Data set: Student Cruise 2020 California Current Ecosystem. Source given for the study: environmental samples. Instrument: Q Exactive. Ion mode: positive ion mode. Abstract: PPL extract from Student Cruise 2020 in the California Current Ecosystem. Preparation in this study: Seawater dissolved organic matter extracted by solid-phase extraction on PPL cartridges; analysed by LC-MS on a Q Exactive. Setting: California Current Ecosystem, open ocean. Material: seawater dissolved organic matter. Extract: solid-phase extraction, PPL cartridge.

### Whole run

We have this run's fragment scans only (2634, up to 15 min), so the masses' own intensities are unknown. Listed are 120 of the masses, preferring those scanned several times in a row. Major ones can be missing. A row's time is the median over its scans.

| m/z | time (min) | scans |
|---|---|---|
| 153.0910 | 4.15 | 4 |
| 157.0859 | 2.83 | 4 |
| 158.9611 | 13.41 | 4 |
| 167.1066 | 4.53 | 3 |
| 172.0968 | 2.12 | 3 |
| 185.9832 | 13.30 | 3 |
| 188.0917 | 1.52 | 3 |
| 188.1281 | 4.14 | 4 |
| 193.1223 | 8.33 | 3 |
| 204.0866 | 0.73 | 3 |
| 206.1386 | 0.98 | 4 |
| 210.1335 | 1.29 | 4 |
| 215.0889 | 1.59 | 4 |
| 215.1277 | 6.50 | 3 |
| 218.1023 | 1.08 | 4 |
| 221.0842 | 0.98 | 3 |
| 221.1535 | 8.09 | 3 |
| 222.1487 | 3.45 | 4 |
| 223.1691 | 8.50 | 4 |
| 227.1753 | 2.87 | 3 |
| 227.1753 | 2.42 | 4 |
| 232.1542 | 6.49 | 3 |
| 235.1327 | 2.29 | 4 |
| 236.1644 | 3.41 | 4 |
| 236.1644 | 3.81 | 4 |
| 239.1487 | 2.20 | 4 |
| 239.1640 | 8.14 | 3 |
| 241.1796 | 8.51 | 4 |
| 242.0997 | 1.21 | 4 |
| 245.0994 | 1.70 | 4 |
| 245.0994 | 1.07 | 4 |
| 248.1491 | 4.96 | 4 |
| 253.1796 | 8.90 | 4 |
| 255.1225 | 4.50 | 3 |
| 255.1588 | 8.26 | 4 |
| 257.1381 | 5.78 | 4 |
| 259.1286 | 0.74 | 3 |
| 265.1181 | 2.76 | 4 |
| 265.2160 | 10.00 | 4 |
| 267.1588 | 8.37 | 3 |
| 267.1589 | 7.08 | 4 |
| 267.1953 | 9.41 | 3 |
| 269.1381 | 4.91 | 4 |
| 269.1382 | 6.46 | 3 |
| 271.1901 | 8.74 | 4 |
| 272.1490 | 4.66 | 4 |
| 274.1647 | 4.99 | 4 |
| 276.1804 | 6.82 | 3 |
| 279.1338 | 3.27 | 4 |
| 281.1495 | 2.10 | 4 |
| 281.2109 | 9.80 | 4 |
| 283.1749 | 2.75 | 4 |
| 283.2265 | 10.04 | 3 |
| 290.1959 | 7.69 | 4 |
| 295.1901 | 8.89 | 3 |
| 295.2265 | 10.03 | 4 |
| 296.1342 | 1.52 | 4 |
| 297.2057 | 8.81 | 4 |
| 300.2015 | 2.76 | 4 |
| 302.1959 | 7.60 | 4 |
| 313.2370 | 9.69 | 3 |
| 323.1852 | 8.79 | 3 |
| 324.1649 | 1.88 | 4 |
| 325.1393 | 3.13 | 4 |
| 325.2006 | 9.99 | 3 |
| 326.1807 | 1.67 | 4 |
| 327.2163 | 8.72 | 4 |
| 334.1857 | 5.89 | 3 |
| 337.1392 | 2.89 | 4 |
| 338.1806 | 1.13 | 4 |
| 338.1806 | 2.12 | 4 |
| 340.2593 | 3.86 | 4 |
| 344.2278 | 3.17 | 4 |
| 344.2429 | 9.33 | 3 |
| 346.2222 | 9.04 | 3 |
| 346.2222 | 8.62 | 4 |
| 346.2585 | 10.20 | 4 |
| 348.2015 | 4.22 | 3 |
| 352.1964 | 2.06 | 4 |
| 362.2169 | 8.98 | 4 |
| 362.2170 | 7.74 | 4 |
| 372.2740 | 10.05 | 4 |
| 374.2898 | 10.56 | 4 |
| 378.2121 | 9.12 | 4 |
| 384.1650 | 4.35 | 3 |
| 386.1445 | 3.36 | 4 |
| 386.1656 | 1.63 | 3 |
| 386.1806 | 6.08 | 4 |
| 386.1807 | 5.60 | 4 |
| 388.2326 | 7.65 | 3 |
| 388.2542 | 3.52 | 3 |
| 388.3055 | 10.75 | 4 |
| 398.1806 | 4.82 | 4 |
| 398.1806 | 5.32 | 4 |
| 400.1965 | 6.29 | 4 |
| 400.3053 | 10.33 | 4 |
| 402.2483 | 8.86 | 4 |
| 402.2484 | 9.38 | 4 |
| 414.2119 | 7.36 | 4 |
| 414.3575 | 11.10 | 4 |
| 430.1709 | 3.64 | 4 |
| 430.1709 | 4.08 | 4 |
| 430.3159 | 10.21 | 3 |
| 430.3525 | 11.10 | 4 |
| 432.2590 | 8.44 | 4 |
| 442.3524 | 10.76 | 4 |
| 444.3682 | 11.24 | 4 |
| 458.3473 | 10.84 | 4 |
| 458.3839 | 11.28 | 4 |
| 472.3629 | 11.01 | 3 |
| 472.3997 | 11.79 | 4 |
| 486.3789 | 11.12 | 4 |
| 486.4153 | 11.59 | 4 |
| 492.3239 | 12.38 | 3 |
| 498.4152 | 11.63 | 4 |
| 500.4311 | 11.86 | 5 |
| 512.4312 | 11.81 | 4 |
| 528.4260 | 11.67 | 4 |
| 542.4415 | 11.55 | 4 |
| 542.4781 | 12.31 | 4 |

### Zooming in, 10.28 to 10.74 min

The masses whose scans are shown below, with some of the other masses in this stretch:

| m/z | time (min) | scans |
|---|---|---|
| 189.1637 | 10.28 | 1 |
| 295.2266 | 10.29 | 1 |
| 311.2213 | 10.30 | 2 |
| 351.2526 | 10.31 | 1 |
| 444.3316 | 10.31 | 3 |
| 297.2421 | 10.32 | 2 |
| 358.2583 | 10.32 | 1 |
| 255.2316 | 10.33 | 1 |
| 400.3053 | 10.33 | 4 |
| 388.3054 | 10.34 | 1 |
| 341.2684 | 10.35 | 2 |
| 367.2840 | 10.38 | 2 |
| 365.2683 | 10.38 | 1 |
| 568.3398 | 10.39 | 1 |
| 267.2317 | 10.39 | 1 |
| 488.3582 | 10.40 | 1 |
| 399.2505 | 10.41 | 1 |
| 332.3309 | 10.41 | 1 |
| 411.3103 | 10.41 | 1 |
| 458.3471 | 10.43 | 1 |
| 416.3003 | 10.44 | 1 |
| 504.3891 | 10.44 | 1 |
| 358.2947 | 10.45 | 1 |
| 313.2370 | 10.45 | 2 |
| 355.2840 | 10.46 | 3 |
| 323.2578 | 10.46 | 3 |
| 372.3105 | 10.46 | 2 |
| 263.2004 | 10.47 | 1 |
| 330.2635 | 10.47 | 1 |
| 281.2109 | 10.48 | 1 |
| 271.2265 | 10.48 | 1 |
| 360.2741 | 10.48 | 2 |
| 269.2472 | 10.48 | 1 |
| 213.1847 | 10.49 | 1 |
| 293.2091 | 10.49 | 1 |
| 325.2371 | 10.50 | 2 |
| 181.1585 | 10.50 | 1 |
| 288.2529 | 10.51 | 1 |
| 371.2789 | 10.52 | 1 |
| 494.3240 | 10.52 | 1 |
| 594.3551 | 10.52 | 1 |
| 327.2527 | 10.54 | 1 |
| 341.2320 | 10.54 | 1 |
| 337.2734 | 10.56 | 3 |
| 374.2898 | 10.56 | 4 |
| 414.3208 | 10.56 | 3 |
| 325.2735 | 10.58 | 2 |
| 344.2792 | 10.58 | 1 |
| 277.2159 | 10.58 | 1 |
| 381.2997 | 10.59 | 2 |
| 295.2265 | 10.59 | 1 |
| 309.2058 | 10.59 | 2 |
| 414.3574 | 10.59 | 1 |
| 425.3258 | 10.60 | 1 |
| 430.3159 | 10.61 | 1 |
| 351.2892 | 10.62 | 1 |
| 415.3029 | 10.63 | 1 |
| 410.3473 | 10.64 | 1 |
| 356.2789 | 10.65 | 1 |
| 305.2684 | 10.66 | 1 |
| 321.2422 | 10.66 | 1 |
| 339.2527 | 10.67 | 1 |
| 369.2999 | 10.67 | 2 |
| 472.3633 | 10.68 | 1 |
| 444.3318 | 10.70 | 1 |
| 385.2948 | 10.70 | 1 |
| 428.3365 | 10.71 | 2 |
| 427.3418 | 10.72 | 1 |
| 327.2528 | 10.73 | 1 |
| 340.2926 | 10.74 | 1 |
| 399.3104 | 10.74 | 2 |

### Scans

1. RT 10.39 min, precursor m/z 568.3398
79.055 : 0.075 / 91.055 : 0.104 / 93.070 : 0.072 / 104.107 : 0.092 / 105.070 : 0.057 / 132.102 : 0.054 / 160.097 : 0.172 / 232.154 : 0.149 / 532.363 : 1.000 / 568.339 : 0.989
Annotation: Losses from the precursor: HCl to 532.363. Fragments with one fitting formula: 160.097 C7H14NO3+, 132.102 C6H14NO2+, 105.070 C8H9+, 104.107 C5H14NO+, 93.070 C7H9+, 91.055 C7H7+, 79.055 C6H7+.

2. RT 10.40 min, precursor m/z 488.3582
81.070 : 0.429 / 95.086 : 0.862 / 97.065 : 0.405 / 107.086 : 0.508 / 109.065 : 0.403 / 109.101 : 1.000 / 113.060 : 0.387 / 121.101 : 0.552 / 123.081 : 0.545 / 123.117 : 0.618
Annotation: Ion formula probably C26H50NO7+. Confidence 0.75.
Fragment ions: 81.070: C6H9+; 95.086: C7H11+; 97.065: C6H9O+; 107.086: C8H11+; 109.065: C7H9O+; 109.101: C8H13+; 113.060: C6H9O2+; 123.117: C9H15+

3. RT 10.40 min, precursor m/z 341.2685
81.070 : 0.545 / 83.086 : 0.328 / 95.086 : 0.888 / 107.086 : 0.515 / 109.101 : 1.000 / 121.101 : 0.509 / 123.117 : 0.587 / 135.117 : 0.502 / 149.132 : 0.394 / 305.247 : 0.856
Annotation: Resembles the [M+H]+ spectrum of Imbricatolic Acid (C=C1CCC2C(C)(C(=O)O)CCCC2(C)C1CCC(C)CCO, m/z 323.2581); the precursor differs by +H2O. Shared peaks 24, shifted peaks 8. That gives C20H37O4+. The formula is firmer than the structure.
Fragment ions: 81.070: C6H9+; 83.086: C6H11+; 95.086: C7H11+; 107.086: C8H11+; 109.101: C8H13+; 123.117: C9H15+; 135.117: C10H15+; 149.132: C11H17+; 305.247: C20H33O2+ loss of 2 H2O

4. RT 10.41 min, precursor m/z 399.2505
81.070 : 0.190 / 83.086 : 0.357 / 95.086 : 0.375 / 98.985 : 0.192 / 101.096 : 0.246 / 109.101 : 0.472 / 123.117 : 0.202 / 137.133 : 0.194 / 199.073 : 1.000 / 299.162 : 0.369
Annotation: [M+H]+ of C18H39O7P; best candidate, uncertain: Tri(butoxyethyl)phosphate, CCCCOCCOP(=O)(OCCOCCCC)OCCOCCCC. Confidence 0.62. Class: Organic phosphoric acids and derivatives.
Structure candidates for C18H39O7P [M+H]+, most likely first: Tri(butoxyethyl)phosphate, CCCCOCCOP(=O)(OCCOCCCC)OCCOCCCC, p=62%; something else, p=38%
Fragment ions: 81.070: C6H9+; 83.086: C6H11+; 95.086: C7H11+; 98.985: H4O4P+; 101.096: C6H13O+; 109.101: C8H13+; 123.117: C9H15+; 137.133: C10H17+; 199.073: C6H16O5P+; 299.162: C12H28O6P+

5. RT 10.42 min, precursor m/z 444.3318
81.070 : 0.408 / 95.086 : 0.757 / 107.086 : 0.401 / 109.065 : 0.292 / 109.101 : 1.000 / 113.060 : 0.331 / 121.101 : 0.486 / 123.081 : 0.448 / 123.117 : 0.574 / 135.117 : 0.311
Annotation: Ion C24H46NO6+, likely [M+NH4]+ of C24H42O6; structure open. Confidence 0.92.
Fragment ions: 81.070: C6H9+; 95.086: C7H11+; 107.086: C8H11+; 109.065: C7H9O+; 109.101: C8H13+; 113.060: C6H9O2+; 123.117: C9H15+; 135.117: C10H15+

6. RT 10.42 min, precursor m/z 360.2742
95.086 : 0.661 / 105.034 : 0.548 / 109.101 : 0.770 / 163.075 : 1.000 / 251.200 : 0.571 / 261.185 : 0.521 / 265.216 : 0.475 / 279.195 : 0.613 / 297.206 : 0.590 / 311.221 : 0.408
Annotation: Ion C19H38NO5+, likely [M+NH4]+ of C19H34O5; structure open. This scan alone may not settle the call. Confidence 0.84.
Fragment ions: 95.086: C7H11+; 105.034: C7H5O+; 109.101: C8H13+; 163.075: C10H11O2+; 251.200: C16H27O2+; 261.185: C17H25O2+; 265.216: C17H29O2+; 279.195: C17H27O3+; 297.206: C17H29O4+

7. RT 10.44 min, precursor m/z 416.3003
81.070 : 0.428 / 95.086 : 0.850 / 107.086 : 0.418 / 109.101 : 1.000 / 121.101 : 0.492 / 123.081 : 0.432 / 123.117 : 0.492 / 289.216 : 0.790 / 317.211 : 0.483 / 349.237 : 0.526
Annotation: Ion C22H42NO6+, likely [M+NH4]+ of C22H38O6; structure open. Confidence 0.94.
Fragment ions: 81.070: C6H9+; 95.086: C7H11+; 107.086: C8H11+; 109.101: C8H13+; 123.117: C9H15+; 289.216: C19H29O2+; 317.211: C20H29O3+; 349.237: C21H33O4+

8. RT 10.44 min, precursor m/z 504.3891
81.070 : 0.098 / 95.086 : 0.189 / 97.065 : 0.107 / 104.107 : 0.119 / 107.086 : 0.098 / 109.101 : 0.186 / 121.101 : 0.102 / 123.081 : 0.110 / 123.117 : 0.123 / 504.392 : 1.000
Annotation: Candidate ion formulas, none certain: C27H54NO7+ 0.81. Under C27H54NO7+: fragments: 123.117 C9H15+, 109.101 C8H13+, 107.086 C8H11+, 97.065 C6H9O+, 95.086 C7H11+, 81.070 C6H9+.

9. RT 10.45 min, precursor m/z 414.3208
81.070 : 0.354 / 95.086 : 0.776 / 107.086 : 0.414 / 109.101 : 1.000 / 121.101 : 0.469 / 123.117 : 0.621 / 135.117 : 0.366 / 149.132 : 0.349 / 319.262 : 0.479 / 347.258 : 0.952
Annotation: Ion formula C23H44NO5+; adduct and structure open. Confidence 1.00.
Fragment ions: 81.070: C6H9+; 95.086: C7H11+; 107.086: C8H11+; 109.101: C8H13+; 123.117: C9H15+; 135.117: C10H15+; 149.132: C11H17+; 347.258: C22H35O3+

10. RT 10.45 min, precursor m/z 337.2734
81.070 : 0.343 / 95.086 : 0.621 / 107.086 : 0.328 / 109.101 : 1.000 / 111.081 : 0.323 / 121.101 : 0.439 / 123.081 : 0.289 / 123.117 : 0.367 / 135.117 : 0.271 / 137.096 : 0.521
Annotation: A weak lead: MG 18:2, C21H38O4, [M+H-H2O]+. Confidence 0.62.
Fragment ions: 81.070: C6H9+; 95.086: C7H11+; 107.086: C8H11+; 109.101: C8H13+; 111.081: C7H11O+; 123.117: C9H15+; 135.117: C10H15+

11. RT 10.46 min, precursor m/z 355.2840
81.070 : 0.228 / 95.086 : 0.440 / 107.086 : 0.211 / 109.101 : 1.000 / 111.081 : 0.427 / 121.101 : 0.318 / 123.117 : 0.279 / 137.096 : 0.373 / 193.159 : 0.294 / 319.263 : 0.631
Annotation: Ion formula C21H39O4+; adduct and structure open. Confidence 1.00.
Fragment ions: 81.070: C6H9+; 95.086: C7H11+; 107.086: C8H11+; 109.101: C8H13+; 111.081: C7H11O+; 123.117: C9H15+; 193.159: C13H21O+; 319.263: C21H35O2+ loss of 2 H2O

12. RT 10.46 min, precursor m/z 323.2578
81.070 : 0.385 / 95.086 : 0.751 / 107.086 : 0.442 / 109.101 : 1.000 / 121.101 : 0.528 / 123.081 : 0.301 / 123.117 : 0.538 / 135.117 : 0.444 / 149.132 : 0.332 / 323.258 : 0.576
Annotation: Ion formula C20H35O3+; adduct and structure open. Confidence 1.00.
Fragment ions: 81.070: C6H9+; 95.086: C7H11+; 107.086: C8H11+; 109.101: C8H13+; 123.117: C9H15+; 135.117: C10H15+; 149.132: C11H17+; 323.258: C20H35O3+ precursor

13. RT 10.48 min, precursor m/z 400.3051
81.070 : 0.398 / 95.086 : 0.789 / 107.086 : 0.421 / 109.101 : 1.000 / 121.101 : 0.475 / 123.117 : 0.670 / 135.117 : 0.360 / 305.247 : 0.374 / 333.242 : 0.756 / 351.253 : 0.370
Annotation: Ion formula C22H42NO5+; adduct and structure open. Confidence 1.00.
Fragment ions: 81.070: C6H9+; 95.086: C7H11+; 107.086: C8H11+; 109.101: C8H13+; 123.117: C9H15+; 135.117: C10H15+; 305.247: C20H33O2+; 333.242: C21H33O3+; 351.253: C21H35O4+

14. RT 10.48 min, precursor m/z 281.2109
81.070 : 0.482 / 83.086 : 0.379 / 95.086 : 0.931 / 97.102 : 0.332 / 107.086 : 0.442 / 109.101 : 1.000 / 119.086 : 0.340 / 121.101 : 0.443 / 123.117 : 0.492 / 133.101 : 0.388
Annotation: Ion formula C17H29O3+; adduct and structure open. Confidence 0.99.
Fragment ions: 81.070: C6H9+; 83.086: C6H11+; 95.086: C7H11+; 97.102: C7H13+; 107.086: C8H11+; 109.101: C8H13+; 119.086: C9H11+; 123.117: C9H15+

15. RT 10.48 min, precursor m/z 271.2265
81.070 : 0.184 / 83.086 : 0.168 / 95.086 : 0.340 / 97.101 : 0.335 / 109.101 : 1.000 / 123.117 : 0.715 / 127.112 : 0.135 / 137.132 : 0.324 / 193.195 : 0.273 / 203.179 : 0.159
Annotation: Ion formula C16H31O3+; adduct and structure open. Confidence 1.00.
Fragment ions: 81.070: C6H9+; 83.086: C6H11+; 95.086: C7H11+; 97.101: C7H13+; 109.101: C8H13+; 123.117: C9H15+; 127.112: C8H15O+; 137.132: C10H17+; 193.195: C14H25+ loss of C2H6O3; 203.179: C15H23+

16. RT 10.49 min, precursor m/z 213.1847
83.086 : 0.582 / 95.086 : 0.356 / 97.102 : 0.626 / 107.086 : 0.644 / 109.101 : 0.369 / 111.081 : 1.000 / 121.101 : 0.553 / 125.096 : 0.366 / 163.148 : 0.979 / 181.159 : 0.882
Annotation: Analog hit: 3-hydroxylauric acid | CCCCCCCCCC(O)CC(=O)O | [M+H-H2O]+ | delta +14.0157 | +CH2. (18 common, 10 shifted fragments) Ion formula C13H25O2+. Reads as one more CH2 (methylated form or homolog). The link is tentative.
Fragment ions: 83.086: C6H11+; 95.086: C7H11+; 97.102: C7H13+; 107.086: C8H11+; 109.101: C8H13+; 111.081: C7H11O+; 125.096: C8H13O+ loss of C5H12O; 163.148: C12H19+; 181.159: C12H21O+ loss of CH4O

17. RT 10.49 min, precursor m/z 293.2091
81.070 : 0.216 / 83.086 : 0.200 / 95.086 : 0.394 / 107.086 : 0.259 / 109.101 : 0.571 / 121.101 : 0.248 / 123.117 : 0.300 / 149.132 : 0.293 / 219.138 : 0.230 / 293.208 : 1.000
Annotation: Fragments with one fitting formula: 149.132 C11H17+, 123.117 C9H15+, 109.101 C8H13+, 95.086 C7H11+.

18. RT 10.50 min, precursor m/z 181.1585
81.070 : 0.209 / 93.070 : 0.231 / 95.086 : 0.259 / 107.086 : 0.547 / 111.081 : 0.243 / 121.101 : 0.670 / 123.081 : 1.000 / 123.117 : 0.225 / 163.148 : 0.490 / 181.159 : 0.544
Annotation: Ion formula C12H21O+; adduct and structure open. Confidence 1.00.
Fragment ions: 81.070: C6H9+; 93.070: C7H9+ loss of C5H12O; 95.086: C7H11+ loss of C5H10O; 107.086: C8H11+ loss of C4H10O; 111.081: C7H11O+ loss of C5H10; 123.117: C9H15+ loss of C3H6O; 163.148: C12H19+ loss of H2O; 181.159: C12H21O+ precursor

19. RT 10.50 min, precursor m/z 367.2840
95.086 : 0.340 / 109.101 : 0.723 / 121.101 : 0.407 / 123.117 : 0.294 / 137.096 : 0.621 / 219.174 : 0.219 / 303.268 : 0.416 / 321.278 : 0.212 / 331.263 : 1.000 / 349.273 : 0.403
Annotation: Ion formula C22H39O4+; adduct and structure open. Confidence 0.98.
Fragment ions: 95.086: C7H11+; 109.101: C8H13+; 123.117: C9H15+; 219.174: C15H23O+; 303.268: C21H35O+ loss of CH2O2 + H2O; 321.278: C21H37O2+ loss of CH2O2; 331.263: C22H35O2+ loss of 2 H2O; 349.273: C22H37O3+ loss of H2O

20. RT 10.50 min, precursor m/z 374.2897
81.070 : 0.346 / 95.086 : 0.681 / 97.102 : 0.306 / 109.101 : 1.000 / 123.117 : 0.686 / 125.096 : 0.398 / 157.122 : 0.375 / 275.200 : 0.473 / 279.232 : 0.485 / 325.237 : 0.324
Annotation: Ion formula C20H40NO5+; adduct and structure open. Confidence 1.00.
Fragment ions: 81.070: C6H9+; 95.086: C7H11+; 97.102: C7H13+; 109.101: C8H13+; 123.117: C9H15+; 125.096: C8H13O+; 157.122: C9H17O2+; 275.200: C18H27O2+; 279.232: C18H31O2+; 325.237: C19H33O4+

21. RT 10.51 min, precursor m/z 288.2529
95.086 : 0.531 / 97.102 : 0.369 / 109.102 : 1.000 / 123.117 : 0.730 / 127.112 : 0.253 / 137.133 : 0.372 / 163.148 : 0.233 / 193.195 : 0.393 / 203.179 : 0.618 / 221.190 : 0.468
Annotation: Ion C16H34NO3+, likely [M+NH4]+ of C16H30O3; structure open. Confidence 0.98.
Fragment ions: 95.086: C7H11+; 97.102: C7H13+; 109.102: C8H13+; 123.117: C9H15+; 127.112: C8H15O+; 137.133: C10H17+; 193.195: C14H25+; 203.179: C15H23+; 221.190: C15H25O+

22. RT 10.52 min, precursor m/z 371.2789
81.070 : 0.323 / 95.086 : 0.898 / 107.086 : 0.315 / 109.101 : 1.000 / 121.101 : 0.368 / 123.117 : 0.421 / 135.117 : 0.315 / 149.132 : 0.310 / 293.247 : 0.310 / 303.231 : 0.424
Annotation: Ion C21H39O5+, likely [M+H]+ of C21H38O5; structure open. Confidence 0.85.
Fragment ions: 81.070: C6H9+; 95.086: C7H11+; 107.086: C8H11+; 109.101: C8H13+; 123.117: C9H15+; 135.117: C10H15+; 149.132: C11H17+; 293.247: C19H33O2+ loss of C2H6O3; 303.231: C20H31O2+

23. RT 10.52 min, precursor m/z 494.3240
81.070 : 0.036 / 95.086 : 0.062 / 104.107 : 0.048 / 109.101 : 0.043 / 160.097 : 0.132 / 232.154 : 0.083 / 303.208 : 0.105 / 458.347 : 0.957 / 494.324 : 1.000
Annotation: Losses from the precursor: HCl to 458.347. Fragments with one fitting formula: 160.097 C7H14NO3+, 104.107 C5H14NO+, 95.086 C7H11+.

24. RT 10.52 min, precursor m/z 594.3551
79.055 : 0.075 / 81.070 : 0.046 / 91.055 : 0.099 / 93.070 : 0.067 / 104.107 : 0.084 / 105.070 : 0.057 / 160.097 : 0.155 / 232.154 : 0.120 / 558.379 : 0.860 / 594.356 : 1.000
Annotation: Losses from the precursor: HCl to 558.379. Fragments with one fitting formula: 160.097 C7H14NO3+, 105.070 C8H9+, 104.107 C5H14NO+, 93.070 C7H9+, 91.055 C7H7+.

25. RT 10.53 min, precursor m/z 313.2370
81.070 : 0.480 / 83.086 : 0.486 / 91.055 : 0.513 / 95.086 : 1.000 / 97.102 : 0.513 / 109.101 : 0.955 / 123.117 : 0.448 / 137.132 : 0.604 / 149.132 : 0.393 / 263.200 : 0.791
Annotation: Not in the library, but it fragments like Nephrosteranic acid (CCCCCCCCCCCC1OC(=O)C(C)C1C(=O)O) offset by +14.0157 = +CH2. (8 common, 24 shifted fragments) That gives C18H32O4 ([M+H]+). Likely change: one more CH2 (methylated form or homolog). The link is tentative.
Fragment ions: 81.070: C6H9+; 83.086: C6H11+; 91.055: C7H7+; 95.086: C7H11+; 97.102: C7H13+; 109.101: C8H13+; 123.117: C9H15+; 137.132: C10H17+; 149.132: C11H17+; 263.200: C17H27O2+

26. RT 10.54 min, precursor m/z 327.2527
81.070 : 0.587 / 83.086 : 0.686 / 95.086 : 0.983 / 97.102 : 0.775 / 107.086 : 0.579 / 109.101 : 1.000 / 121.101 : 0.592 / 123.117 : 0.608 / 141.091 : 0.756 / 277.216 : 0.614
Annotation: Ion formula C19H35O4+; adduct and structure open. Confidence 0.98.
Structure candidates for C19H34O4 [M+H]+, most likely first: dimethyl heptadec-8-enedioate, COC(=O)CCCCCCC=CCCCCCCCC(=O)OC, p=18%; dimethyl (E)-8-methylhexadec-8-enedioate, COC(=O)CCCCCCC=C(C)CCCCCCC(=O)OC, p=3%; something else, p=79%
Fragment ions: 81.070: C6H9+; 83.086: C6H11+; 95.086: C7H11+; 97.102: C7H13+; 107.086: C8H11+; 109.101: C8H13+; 123.117: C9H15+; 141.091: C8H13O2+; 277.216: C18H29O2+

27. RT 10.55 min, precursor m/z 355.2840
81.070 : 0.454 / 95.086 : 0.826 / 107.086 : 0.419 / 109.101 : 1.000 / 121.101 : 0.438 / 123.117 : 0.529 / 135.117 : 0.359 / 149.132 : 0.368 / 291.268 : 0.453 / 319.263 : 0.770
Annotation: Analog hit: FA 20:2 | [M+H]+ | delta +46.0055 | +CH2O2. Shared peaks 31, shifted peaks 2. So [M+H]+ of C21H38O4. The link is tentative.
Fragment ions: 81.070: C6H9+; 95.086: C7H11+; 107.086: C8H11+; 109.101: C8H13+; 123.117: C9H15+; 135.117: C10H15+; 149.132: C11H17+; 291.268: C20H35O+ loss of CH2O2 + H2O; 319.263: C21H35O2+ loss of 2 H2O

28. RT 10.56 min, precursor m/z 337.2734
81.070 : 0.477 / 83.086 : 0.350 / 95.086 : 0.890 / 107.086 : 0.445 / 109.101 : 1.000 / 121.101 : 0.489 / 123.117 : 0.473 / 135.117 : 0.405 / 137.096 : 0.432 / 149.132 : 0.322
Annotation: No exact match. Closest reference: FA 20:2 ([M+H]+ 309.2788), shifted by +27.9949 (+CO). (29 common, 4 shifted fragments) Ion C21H37O3+, neutral C21H36O3. The link is tentative.
Fragment ions: 81.070: C6H9+; 83.086: C6H11+; 95.086: C7H11+; 107.086: C8H11+; 109.101: C8H13+; 123.117: C9H15+; 135.117: C10H15+; 149.132: C11H17+

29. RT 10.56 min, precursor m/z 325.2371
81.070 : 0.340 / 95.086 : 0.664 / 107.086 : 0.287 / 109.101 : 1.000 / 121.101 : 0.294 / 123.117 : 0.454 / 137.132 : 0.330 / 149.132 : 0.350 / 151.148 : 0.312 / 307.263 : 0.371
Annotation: Elutes with scan 6, and the two masses fit one molecule, C19H34O5, as [M+NH4]+ there and [M+H-H2O]+ here. The ion is then C19H33O4+.
Fragment ions: 81.070: C6H9+; 95.086: C7H11+; 107.086: C8H11+; 109.101: C8H13+; 123.117: C9H15+; 137.132: C10H17+; 149.132: C11H17+; 151.148: C11H19+

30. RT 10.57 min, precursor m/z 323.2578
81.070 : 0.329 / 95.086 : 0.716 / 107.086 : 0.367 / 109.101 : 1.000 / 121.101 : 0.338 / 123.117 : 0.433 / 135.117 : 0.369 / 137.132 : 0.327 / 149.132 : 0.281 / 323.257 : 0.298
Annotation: Ion formula C20H35O3+; adduct and structure open. Confidence 1.00.
Fragment ions: 81.070: C6H9+; 95.086: C7H11+; 107.086: C8H11+; 109.101: C8H13+; 123.117: C9H15+; 135.117: C10H15+; 137.132: C10H17+; 149.132: C11H17+; 323.257: C20H35O3+ precursor

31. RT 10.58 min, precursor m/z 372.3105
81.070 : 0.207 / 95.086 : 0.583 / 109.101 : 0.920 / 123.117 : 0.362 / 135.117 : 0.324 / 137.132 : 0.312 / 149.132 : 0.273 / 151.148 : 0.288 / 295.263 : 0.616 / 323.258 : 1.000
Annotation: Comes out with scan 27, and together they fit one molecule, C21H38O4, as [M+H]+ there and [M+NH4]+ here. That would make the ion C21H42NO4+.
Fragment ions: 81.070: C6H9+; 95.086: C7H11+; 109.101: C8H13+; 123.117: C9H15+; 135.117: C10H15+; 137.132: C10H17+; 149.132: C11H17+; 151.148: C11H19+; 295.263: C19H35O2+ loss of C2H7NO2; 323.258: C20H35O3+

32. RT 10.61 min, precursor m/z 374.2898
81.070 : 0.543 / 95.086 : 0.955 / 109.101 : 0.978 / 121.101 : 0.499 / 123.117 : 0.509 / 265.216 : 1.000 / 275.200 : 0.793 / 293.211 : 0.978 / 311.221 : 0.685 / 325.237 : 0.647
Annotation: Ion C20H40NO5+, likely [M+NH4]+ of C20H36O5; structure open. Confidence 0.98.
Fragment ions: 81.070: C6H9+; 95.086: C7H11+; 109.101: C8H13+; 123.117: C9H15+; 265.216: C17H29O2+; 275.200: C18H27O2+; 293.211: C18H29O3+; 311.221: C18H31O4+

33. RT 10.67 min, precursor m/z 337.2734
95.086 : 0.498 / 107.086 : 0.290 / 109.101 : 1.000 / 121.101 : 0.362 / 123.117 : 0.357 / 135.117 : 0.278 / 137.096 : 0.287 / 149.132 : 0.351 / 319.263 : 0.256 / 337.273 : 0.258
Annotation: Level 3: related to FA 20:2, with +CO (+27.9949 Da). 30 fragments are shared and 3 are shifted. Formula C21H36O3, [M+H]+. The formula is firmer than the structure.
Fragment ions: 95.086: C7H11+; 107.086: C8H11+; 109.101: C8H13+; 123.117: C9H15+; 135.117: C10H15+; 149.132: C11H17+; 319.263: C21H35O2+ loss of H2O; 337.273: C21H37O3+ precursor

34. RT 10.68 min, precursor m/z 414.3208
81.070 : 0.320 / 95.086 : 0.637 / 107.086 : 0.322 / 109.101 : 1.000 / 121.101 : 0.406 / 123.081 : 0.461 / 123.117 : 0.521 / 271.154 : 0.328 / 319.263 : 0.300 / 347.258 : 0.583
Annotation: Ion formula C23H44NO5+; adduct and structure open. Confidence 1.00.
Fragment ions: 81.070: C6H9+; 95.086: C7H11+; 107.086: C8H11+; 109.101: C8H13+; 123.117: C9H15+; 271.154: C14H23O5+; 319.263: C21H35O2+; 347.258: C22H35O3+

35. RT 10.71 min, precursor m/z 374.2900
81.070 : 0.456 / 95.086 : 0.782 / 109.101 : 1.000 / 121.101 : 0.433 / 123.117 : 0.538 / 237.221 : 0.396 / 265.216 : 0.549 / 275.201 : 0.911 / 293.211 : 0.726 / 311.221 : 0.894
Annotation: Ion C20H40NO5+, likely [M+NH4]+ of C20H36O5; structure open. Confidence 0.97.
Fragment ions: 81.070: C6H9+; 95.086: C7H11+; 109.101: C8H13+; 123.117: C9H15+; 237.221: C16H29O+; 265.216: C17H29O2+; 275.201: C18H27O2+; 293.211: C18H29O3+; 311.221: C18H31O4+

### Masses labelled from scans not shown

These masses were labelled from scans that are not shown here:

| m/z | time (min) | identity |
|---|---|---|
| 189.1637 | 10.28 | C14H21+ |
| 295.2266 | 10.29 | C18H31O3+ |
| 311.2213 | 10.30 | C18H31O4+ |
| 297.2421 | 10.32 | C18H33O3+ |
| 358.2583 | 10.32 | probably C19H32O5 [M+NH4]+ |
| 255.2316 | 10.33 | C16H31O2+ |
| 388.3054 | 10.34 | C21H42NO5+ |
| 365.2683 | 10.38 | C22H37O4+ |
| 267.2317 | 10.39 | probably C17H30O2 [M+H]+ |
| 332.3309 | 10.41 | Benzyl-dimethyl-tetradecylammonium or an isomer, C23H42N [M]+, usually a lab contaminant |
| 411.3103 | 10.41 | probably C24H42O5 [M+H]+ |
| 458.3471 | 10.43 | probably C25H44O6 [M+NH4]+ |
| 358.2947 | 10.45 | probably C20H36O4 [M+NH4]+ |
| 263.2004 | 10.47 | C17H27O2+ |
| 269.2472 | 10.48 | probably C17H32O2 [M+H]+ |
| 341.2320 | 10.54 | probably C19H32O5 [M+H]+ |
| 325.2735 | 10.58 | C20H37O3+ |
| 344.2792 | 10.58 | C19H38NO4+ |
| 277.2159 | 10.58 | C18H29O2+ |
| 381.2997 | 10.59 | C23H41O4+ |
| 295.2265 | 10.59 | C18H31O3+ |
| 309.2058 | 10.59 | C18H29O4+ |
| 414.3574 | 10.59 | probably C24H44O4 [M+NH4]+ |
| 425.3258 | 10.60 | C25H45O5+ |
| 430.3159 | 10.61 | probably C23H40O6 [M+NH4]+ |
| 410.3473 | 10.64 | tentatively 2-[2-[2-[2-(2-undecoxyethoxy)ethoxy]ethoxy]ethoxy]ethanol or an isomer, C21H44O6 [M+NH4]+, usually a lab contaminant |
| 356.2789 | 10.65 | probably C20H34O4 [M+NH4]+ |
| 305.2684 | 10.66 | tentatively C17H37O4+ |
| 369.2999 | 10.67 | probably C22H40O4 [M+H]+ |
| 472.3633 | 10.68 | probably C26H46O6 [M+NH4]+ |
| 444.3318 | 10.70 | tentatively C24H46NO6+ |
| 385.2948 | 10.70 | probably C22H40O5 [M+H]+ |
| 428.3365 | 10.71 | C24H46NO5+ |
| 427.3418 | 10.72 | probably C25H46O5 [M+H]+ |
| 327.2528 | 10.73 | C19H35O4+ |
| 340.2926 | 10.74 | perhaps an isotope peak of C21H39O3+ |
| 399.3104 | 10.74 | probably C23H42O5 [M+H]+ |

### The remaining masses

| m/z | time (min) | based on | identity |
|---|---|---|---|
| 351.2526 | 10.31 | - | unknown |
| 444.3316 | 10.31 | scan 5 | probably C24H42O6 [M+NH4]+ |
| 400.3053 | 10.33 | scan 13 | C22H42NO5+ |
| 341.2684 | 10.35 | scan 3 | C20H37O4+ |
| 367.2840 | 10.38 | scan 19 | C22H39O4+ |
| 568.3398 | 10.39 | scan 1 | unknown |
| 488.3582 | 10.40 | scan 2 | tentatively C26H50NO7+ |
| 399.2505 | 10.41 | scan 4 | tentatively Tri(butoxyethyl)phosphate, C18H39O7P [M+H]+, usually a lab contaminant |
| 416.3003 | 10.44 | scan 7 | probably C22H38O6 [M+NH4]+ |
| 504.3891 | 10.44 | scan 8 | unknown |
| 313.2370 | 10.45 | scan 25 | probably C18H32O4 [M+H]+ |
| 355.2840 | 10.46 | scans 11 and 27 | probably C21H38O4 [M+H]+ |
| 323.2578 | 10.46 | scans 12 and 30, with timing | probably [M+H-H2O]+ of the molecule that gives 358.2947 (C20H36O4) |
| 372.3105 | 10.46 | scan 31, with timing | probably [M+NH4]+ of the molecule that gives 355.2840 (C21H38O4) |
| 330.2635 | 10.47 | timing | probably [M+NH4]+ of the molecule that gives 313.2370 (C18H32O4) |
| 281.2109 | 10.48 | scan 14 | C17H29O3+ |
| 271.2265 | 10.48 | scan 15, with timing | probably [M+H]+ of the molecule that gives 288.2529 (C16H30O3) |
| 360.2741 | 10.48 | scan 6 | probably C19H34O5 [M+NH4]+ |
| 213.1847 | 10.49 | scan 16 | C13H25O2+ |
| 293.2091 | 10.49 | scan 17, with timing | probably [M+Na]+ of the molecule that gives 288.2529 (C16H30O3) |
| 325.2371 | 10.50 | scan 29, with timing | probably [M+H-H2O]+ of the molecule that gives 360.2741 (C19H34O5) |
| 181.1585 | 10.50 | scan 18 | C12H21O+ |
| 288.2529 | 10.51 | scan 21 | probably C16H30O3 [M+NH4]+ |
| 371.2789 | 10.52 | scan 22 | probably C21H38O5 [M+H]+ |
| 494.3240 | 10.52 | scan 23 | unknown |
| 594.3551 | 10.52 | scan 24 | unknown |
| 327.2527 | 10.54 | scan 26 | C19H35O4+ |
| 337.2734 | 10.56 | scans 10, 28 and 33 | tentatively MG 18:2, C21H38O4 [M+H-H2O]+ |
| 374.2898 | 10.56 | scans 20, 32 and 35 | probably C20H36O5 [M+NH4]+ |
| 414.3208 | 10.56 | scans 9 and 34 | C23H44NO5+ |
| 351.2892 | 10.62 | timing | probably [M+H-H2O]+ of the molecule that gives 369.2999 (C22H40O4) |
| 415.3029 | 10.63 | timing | probably [M+Na]+ of the molecule that gives 410.3473 (C21H44O6), usually a lab contaminant |
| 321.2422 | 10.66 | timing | probably [M+H-H2O]+ of the molecule that gives 356.2789 (C20H34O4) |
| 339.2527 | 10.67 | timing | probably [M+H]+ of the molecule that gives 356.2789 (C20H34O4) |

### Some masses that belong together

- At 10.45 min, 2 masses probably come from one molecule, C20H36O4: 358.2947 [M+NH4]+ and 323.2578 [M+H-H2O]+.
- At 10.45 min, 2 masses probably come from one molecule, C18H32O4: 313.2370 [M+H]+ and 330.2635 [M+NH4]+.
- At 10.46 min, 2 masses probably come from one molecule, C21H38O4: 355.2840 [M+H]+ and 372.3105 [M+NH4]+.
- At 10.48 min, 2 masses probably come from one molecule, C19H34O5: 360.2741 [M+NH4]+ and 325.2371 [M+H-H2O]+.
- At 10.51 min, 3 masses probably come from one molecule, C16H30O3: 288.2529 [M+NH4]+, 271.2265 [M+H]+ and 293.2091 [M+Na]+.
- At 10.64 min, 2 masses probably come from one molecule, tentatively 2-[2-[2-[2-(2-undecoxyethoxy)ethoxy]ethoxy]ethoxy]ethanol or an isomer (C21H44O6), usually a lab contaminant: 410.3473 [M+NH4]+ and 415.3029 [M+Na]+.
- At 10.65 min, 3 masses probably come from one molecule, C20H34O4: 356.2789 [M+NH4]+, 339.2527 [M+H]+ and 321.2422 [M+H-H2O]+.
- At 10.67 min, 2 masses probably come from one molecule, C22H40O4: 369.2999 [M+H]+ and 351.2892 [M+H-H2O]+.